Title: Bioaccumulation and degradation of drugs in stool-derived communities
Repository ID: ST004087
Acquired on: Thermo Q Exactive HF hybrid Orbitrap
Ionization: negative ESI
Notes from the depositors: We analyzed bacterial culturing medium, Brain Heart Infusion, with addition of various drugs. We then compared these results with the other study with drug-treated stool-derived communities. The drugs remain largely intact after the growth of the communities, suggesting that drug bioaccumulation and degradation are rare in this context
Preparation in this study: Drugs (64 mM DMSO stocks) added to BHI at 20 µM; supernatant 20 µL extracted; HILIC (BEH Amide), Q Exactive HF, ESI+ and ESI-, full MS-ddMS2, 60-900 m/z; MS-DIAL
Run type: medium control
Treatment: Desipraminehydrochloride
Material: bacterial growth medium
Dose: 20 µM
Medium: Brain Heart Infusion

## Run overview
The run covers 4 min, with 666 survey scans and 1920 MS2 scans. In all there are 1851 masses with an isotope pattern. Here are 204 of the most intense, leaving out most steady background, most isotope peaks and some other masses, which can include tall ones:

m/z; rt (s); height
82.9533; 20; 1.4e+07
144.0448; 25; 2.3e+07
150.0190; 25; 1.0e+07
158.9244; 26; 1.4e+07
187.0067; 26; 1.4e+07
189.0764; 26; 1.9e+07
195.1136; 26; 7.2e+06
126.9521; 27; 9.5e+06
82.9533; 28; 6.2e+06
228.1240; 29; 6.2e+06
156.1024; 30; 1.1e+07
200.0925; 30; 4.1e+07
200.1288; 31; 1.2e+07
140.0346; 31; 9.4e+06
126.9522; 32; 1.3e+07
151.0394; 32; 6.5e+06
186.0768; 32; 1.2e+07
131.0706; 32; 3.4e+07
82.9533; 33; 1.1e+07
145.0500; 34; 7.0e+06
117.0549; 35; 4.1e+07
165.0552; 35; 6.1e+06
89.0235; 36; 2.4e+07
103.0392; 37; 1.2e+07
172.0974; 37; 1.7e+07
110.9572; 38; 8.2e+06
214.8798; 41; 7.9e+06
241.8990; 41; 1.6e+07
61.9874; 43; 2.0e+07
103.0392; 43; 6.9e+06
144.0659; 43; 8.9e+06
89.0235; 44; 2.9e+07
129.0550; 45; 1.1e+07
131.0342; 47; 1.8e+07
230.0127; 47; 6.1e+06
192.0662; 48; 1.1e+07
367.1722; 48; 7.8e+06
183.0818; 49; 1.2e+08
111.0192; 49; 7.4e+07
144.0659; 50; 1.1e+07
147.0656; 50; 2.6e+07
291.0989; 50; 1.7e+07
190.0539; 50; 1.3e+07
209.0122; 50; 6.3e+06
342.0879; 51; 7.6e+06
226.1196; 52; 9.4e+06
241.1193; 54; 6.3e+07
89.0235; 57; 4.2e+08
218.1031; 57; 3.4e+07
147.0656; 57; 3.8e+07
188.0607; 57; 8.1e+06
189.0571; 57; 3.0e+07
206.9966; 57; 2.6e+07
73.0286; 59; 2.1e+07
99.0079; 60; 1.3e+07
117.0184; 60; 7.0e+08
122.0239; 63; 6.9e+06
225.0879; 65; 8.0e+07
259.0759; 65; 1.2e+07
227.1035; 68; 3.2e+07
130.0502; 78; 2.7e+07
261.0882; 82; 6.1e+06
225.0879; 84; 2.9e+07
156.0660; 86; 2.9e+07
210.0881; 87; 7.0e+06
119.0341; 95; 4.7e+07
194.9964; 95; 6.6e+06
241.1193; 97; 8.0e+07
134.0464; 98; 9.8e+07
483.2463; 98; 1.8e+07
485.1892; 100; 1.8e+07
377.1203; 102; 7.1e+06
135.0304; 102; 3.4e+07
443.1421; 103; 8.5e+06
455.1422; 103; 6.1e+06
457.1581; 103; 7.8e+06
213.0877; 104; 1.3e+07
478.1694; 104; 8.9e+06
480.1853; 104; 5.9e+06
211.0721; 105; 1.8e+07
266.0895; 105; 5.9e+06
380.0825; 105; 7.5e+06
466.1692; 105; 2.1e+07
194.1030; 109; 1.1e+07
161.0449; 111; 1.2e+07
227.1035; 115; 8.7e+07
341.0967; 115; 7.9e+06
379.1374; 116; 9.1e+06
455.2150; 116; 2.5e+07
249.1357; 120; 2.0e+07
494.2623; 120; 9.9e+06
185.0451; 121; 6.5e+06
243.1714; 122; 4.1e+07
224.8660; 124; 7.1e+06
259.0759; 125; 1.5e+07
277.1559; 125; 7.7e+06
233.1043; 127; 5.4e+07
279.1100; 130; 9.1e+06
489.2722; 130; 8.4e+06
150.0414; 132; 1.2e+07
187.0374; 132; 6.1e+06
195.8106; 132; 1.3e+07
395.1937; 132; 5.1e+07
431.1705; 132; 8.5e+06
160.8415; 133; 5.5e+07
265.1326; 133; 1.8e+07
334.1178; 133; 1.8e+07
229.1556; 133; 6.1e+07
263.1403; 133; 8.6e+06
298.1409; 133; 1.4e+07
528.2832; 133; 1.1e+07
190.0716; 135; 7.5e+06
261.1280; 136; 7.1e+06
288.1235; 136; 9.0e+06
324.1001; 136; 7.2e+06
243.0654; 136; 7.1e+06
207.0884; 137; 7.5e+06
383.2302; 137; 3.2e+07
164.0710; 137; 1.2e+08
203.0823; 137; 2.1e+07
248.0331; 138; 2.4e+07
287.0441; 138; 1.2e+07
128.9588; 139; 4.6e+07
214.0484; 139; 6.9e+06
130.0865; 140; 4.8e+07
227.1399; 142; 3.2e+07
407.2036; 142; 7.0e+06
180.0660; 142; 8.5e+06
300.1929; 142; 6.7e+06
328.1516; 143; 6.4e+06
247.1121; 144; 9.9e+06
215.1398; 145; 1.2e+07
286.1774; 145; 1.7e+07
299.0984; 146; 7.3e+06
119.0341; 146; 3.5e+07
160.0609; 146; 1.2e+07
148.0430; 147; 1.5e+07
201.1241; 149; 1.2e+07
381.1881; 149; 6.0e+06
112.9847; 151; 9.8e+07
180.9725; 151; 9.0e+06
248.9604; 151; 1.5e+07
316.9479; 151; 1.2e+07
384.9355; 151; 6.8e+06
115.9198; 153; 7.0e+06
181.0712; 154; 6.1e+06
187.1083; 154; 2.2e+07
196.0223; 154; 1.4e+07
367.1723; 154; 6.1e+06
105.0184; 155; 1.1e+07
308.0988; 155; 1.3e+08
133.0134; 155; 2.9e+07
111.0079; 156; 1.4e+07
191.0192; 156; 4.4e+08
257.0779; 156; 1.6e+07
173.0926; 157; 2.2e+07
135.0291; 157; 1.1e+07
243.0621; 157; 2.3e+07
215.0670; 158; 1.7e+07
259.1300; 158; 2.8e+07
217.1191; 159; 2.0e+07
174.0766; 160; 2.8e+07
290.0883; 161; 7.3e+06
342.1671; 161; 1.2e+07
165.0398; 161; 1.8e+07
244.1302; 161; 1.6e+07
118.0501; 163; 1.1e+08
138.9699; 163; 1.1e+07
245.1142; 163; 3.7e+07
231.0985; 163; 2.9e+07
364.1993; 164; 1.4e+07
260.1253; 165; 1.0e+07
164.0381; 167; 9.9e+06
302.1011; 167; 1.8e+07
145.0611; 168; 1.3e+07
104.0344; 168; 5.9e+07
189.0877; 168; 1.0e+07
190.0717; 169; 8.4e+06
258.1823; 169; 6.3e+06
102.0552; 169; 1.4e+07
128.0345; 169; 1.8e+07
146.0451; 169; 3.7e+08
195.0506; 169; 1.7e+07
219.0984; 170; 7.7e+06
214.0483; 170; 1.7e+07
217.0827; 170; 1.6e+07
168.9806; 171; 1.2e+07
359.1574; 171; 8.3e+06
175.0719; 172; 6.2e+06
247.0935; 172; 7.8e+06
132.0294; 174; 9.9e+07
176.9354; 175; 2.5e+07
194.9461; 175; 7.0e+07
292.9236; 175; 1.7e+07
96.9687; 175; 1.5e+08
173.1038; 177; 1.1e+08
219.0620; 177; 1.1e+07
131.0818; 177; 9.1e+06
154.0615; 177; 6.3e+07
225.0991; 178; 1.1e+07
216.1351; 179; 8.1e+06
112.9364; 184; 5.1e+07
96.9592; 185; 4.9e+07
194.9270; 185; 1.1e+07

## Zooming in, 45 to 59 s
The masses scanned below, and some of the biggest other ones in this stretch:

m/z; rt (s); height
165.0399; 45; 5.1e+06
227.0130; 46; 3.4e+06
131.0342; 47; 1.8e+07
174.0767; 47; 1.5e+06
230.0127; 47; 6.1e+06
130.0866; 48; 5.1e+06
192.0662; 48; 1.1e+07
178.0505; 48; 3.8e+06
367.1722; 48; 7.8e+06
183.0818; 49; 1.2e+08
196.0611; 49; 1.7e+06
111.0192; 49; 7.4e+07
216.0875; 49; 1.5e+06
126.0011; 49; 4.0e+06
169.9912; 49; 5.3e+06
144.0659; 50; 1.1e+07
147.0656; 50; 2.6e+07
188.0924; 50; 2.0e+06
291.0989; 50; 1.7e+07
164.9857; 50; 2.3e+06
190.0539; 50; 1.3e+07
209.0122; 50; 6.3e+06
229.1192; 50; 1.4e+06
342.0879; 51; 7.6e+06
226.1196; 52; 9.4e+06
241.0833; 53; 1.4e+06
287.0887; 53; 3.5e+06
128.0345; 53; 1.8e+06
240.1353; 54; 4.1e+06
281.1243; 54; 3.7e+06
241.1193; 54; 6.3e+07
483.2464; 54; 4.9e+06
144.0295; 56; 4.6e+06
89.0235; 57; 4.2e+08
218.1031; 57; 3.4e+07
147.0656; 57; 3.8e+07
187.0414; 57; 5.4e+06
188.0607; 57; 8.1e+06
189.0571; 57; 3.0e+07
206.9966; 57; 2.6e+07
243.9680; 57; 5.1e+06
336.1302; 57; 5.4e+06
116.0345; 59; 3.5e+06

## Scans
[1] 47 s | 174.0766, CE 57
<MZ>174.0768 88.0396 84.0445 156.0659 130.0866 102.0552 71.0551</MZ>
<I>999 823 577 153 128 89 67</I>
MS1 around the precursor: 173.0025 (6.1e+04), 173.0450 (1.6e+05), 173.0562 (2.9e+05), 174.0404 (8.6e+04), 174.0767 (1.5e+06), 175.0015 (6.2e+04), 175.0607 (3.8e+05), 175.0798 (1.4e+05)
Composition C7H12NO4-; not identified further. Class: Carboxylic acids and derivatives.
Peaks:
m/z 84.0445 C4H6NO-
m/z 88.0396 C3H6NO2-
m/z 102.0552 C4H8NO2-
m/z 130.0866 C6H12NO2-
m/z 156.0659 C7H10NO3-
m/z 174.0768 C7H12NO4- precursor

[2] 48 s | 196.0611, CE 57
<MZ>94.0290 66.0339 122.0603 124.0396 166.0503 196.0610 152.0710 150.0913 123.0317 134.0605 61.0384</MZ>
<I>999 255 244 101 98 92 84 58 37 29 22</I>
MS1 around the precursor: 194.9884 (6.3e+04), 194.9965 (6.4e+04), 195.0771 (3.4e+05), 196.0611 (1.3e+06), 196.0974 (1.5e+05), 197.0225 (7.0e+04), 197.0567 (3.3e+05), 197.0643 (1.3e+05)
Ion C9H10NO4-, likely [M-H]- of C9H11NO4; structure open.
Peaks:
m/z 66.0339 C4H4N-
m/z 94.0290 C5H4NO-
m/z 122.0603 C7H8NO-
m/z 124.0396 C6H6NO2-
m/z 152.0710 C8H10NO2-
m/z 166.0503 C8H8NO3-
m/z 196.0610 C9H10NO4- precursor
Structure candidates for C9H11NO4 [M-H]-, most likely first:
alapyridaine, CC(C(=O)[O-])[n+]1cc(O)ccc1CO (6%)
2-[2-formyl-5-(hydroxymethyl)pyrrol-1-yl]propanoic acid, CC(C(=O)O)n1c(C=O)ccc1CO (in silico) (3%)
CCn1cc(C(=O)O)c(=O)cc1CO (in silico) (3%)
none of these (88%)

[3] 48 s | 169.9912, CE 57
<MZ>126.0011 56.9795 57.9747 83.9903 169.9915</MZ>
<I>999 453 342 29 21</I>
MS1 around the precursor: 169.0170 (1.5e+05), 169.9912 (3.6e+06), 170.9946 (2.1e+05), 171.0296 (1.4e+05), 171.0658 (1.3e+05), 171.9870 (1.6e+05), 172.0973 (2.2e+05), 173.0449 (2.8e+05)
Ion C6H4NO3S-, likely [M-H]- of C6H5NO3S; structure open.
Peaks:
m/z 56.9795 C2HS-
m/z 57.9747 CNS-
m/z 126.0011 C5H4NOS-
m/z 169.9915 C6H4NO3S- precursor
Structure candidates for C6H5NO3S [M-H]-, most likely first:
2-acetyl-1,3-thiazole-4-carboxylic acid, CC(=O)c1nc(C(=O)O)cs1 (23%)
5-acetyl-1,3-thiazole-2-carboxylic acid, CC(=O)c1cnc(C(=O)O)s1 (4%)
2-acetyl-1,3-thiazole-5-carboxylic acid, CC(=O)c1ncc(C(=O)O)s1 (3%)
none of these (70%)

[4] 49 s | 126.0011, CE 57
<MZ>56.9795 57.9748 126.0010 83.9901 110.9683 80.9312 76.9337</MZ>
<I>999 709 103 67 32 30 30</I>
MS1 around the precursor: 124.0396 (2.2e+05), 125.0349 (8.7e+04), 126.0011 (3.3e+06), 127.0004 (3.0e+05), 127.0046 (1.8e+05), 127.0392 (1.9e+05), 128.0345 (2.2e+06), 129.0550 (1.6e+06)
Comes out with scan 3, whose fragments include this mass, so it may be a piece formed before the scan. Without that clue: Composition C5H4NOS-; not identified further.
Peaks:
m/z 56.9795 C2HS-
m/z 57.9748 CNS-
m/z 83.9901 C3H2NS-
m/z 126.0010 C5H4NOS- precursor

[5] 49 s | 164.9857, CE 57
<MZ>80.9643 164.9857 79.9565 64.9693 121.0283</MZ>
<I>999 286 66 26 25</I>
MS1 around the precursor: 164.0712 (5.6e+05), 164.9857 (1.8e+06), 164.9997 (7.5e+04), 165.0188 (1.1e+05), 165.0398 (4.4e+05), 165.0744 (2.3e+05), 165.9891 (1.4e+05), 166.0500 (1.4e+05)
Ion C4H5O5S-, likely [M-H]- of C4H6O5S; structure open.
Peaks:
m/z 80.9643 HO3S-
m/z 164.9857 C4H5O5S- precursor
Structure candidates for C4H6O5S [M-H]-, most likely first:
5-oxooxolane-3-sulfonic acid, O=C1CC(S(=O)(=O)O)CO1 (20%)
5-oxooxolane-2-sulfonic acid, O=C1CCC(S(=O)(=O)O)O1 (10%)
2-oxooxolane-3-sulfonic acid, O=C1OCCC1S(=O)(=O)O (4%)
none of these (66%)

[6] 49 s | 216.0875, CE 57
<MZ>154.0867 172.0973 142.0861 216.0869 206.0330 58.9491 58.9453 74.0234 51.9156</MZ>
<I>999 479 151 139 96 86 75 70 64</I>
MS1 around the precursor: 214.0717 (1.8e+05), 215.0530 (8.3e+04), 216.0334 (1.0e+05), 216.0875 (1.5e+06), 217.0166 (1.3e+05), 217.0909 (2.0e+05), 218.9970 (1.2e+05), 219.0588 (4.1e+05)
Ion C9H14NO5-, likely [M-H]- of C9H15NO5; structure open.
Peaks:
m/z 74.0234 C2H4NO2-
m/z 142.0861 C7H12NO2-
m/z 154.0867 C8H12NO2-
m/z 172.0973 C8H14NO3-
m/z 216.0869 C9H14NO5- precursor

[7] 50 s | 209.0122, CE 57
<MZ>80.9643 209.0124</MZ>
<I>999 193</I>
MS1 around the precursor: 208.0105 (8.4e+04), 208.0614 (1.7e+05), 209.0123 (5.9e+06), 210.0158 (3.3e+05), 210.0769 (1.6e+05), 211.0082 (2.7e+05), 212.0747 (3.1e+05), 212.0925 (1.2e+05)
Ion C6H9O6S-, likely [M-H]- of C6H10O6S; structure open.
Peaks:
m/z 80.9643 HO3S-
m/z 209.0124 C6H9O6S- precursor

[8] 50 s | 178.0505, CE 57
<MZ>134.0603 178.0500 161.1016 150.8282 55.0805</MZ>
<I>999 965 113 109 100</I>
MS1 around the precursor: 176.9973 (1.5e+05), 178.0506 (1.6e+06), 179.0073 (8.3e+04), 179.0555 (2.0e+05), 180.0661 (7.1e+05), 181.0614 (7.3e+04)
Ion C9H8NO3-, likely [M-H]- of C9H9NO3; structure open.
Peaks:
m/z 134.0603 C8H8NO-
m/z 178.0500 C9H8NO3- precursor

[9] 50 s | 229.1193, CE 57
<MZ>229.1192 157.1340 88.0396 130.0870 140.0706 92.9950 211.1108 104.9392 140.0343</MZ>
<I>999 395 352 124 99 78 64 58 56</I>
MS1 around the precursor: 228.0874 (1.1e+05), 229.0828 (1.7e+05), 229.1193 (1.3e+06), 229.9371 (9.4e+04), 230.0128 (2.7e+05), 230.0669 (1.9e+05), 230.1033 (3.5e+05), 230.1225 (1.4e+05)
Composition C10H17N2O4-; not identified further. Class: Carboxylic acids and derivatives.
Peaks:
m/z 88.0396 C3H6NO2-
m/z 130.0870 C6H12NO2-
m/z 140.0343 C6H6NO3-
m/z 140.0706 C7H10NO2-
m/z 157.1340 C8H17N2O-
m/z 229.1192 C10H17N2O4- precursor

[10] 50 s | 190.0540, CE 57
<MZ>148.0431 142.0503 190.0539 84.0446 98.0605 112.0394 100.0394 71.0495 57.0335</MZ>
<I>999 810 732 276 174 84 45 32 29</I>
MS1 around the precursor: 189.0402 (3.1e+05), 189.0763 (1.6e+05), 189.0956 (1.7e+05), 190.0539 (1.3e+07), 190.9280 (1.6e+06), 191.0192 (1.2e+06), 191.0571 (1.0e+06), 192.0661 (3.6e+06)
[M-H]- of N-acetyl-dl-methionine (C7H13NO3S); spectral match. CSCCC(N=C(C)O)C(=O)O. (Organic acids and derivatives / Carboxylic acids and derivatives).
Peaks:
m/z 57.0335 C3H5O-
m/z 84.0446 C4H6NO-
m/z 98.0605 C5H8NO-
m/z 100.0394 C4H6NO2-
m/z 112.0394 C5H6NO2-
m/z 142.0503 C6H8NO3-
m/z 148.0431 C5H10NO2S-
m/z 190.0539 C7H12NO3S- precursor

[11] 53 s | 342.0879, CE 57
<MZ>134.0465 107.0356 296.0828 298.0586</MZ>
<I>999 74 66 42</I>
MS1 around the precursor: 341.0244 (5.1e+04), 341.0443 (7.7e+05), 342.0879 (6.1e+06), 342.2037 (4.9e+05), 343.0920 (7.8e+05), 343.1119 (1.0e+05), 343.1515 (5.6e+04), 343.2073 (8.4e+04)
Composition C12H16N5O5S-; not identified further.
Peaks:
m/z 296.0828 C11H14N5O3S-
m/z 298.0586 C10H12N5O4S-

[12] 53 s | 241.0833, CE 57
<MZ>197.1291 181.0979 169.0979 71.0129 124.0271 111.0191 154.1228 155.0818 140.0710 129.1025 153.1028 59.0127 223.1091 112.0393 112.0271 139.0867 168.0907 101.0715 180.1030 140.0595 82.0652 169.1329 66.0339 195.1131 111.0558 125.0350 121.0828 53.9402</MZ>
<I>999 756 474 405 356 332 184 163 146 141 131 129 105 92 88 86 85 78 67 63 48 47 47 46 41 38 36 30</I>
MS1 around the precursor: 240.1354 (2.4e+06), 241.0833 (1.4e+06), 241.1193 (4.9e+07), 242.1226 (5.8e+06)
Best ion formula, uncertain: C8H18O6P-. Another ion of the same compound would help confirm this. The spectrum may be mixed.
Peaks:
m/z 59.0127 C2H3O2-
m/z 71.0129 C3H3O2-
m/z 155.0818 C5H16O3P-
m/z 169.0979 C6H18O3P-

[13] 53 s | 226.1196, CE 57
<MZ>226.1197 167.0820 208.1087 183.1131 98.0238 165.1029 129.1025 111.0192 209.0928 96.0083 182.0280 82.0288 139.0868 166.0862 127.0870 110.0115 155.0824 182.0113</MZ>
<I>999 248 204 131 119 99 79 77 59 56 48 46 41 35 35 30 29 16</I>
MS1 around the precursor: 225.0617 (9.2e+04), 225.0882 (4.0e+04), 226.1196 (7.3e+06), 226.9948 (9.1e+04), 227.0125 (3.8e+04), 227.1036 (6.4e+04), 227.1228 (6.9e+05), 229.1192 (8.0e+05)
Ion C10H16N3O3-, likely [M-H]- of C10H17N3O3; structure open. Class: Carboxylic acids and derivatives.
Peaks:
m/z 82.0288 C4H4NO-
m/z 96.0083 C4H2NO2-
m/z 98.0238 C4H4NO2-
m/z 111.0192 C4H3N2O2-
m/z 127.0870 C6H11N2O-
m/z 129.1025 C6H13N2O-
m/z 139.0868 C7H11N2O-
m/z 155.0824 C7H11N2O2-
m/z 165.1029 C9H13N2O-
m/z 166.0862 C9H12NO2-
m/z 167.0820 C8H11N2O2-
m/z 183.1131 C9H15N2O2-
m/z 208.1087 C10H14N3O2-
m/z 209.0928 C10H13N2O3-
m/z 226.1197 C10H16N3O3- precursor
Structure candidates for C10H17N3O3 [M-H]-, most likely first:
CC(C)CC1NC(=O)C(CC(N)=O)NC1=O (44%)
Cordycedipeptide A, CCC(C)C1NC(=O)C(CC(N)=O)NC1=O (21%)
none of these (35%)

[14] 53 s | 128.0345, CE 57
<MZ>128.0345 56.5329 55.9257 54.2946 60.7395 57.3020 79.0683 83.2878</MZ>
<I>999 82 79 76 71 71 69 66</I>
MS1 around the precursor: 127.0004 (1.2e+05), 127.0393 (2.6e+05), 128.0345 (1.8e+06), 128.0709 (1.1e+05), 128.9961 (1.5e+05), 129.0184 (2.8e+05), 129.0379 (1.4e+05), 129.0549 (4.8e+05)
Composition C5H6NO3-; not identified further. A better scan would help confirm this.

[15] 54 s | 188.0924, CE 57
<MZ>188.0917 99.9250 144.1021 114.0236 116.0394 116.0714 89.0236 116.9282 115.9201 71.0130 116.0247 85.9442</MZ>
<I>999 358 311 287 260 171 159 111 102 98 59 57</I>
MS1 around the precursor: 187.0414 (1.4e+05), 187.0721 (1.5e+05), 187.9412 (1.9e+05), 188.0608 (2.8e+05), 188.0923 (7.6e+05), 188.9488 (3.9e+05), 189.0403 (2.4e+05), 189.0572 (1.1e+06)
Ion C8H14NO4-, likely [M-H]- of C8H15NO4; structure open.

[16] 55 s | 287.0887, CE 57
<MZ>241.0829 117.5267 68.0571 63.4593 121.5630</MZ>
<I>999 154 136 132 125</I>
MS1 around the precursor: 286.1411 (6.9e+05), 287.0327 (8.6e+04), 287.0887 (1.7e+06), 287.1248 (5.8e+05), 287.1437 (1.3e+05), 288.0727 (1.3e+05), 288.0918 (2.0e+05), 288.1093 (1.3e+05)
Composition C11H15N2O7-; not identified further. Class: Pyrimidine nucleosides. A better scan would help confirm this.
Peaks:
m/z 241.0829 C10H13N2O5-

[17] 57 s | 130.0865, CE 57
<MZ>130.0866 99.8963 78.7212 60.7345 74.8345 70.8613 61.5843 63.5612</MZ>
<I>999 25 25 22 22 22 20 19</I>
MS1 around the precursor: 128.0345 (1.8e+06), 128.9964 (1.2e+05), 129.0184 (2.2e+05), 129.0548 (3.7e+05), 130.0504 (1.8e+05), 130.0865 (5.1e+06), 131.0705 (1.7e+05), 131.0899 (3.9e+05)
Best ion formula, uncertain: C6H12NO2-. A better scan would help confirm this.

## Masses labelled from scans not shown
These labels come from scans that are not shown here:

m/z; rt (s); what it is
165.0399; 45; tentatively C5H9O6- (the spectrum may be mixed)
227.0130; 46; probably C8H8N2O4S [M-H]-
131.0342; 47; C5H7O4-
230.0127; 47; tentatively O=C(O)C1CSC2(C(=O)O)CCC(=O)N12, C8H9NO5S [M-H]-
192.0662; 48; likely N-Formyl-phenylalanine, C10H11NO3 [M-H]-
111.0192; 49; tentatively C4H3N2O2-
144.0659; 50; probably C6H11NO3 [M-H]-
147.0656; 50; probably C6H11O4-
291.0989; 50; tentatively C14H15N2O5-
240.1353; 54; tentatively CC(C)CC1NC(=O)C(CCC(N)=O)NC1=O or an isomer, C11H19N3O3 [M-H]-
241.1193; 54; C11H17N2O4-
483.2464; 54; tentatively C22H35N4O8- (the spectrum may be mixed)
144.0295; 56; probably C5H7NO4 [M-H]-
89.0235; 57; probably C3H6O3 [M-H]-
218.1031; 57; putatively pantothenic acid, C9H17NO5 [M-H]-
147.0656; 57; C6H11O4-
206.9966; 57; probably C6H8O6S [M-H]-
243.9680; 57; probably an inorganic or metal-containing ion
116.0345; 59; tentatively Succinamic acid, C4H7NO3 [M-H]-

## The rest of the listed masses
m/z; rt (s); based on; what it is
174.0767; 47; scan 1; C7H12NO4-
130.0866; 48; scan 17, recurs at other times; tentatively C6H12NO2- (perhaps background, or a peak's tail)
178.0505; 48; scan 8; probably C9H9NO3 [M-H]-
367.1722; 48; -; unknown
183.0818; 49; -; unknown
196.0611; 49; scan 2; probably C9H11NO4 [M-H]-
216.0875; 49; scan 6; probably C9H15NO5 [M-H]-
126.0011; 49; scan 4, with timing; C5H4NOS-, probably an in-source fragment of the molecule that gives 169.9912 (C6H5NO3S)
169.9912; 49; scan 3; probably C6H5NO3S [M-H]-
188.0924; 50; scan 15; probably C8H15NO4 [M-H]-
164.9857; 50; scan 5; probably C4H6O5S [M-H]-
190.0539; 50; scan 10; putatively N-acetyl-dl-methionine, C7H13NO3S [M-H]-
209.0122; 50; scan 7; probably C6H10O6S [M-H]-
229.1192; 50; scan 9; C10H17N2O4-
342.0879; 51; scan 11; C12H16N5O5S-
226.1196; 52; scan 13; probably C10H17N3O3 [M-H]-
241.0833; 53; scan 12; tentatively C8H18O6P- (the spectrum may be mixed)
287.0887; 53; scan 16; probably C11H15N2O7-
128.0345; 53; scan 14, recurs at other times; probably C5H6NO3- (perhaps background, or a peak's tail)
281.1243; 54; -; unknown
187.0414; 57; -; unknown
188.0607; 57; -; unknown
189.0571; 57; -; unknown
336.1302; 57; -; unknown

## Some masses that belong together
- At 49 s, 2 masses probably come from one molecule, C6H5NO3S: 169.9912 [M-H]- and 126.0011 fragment.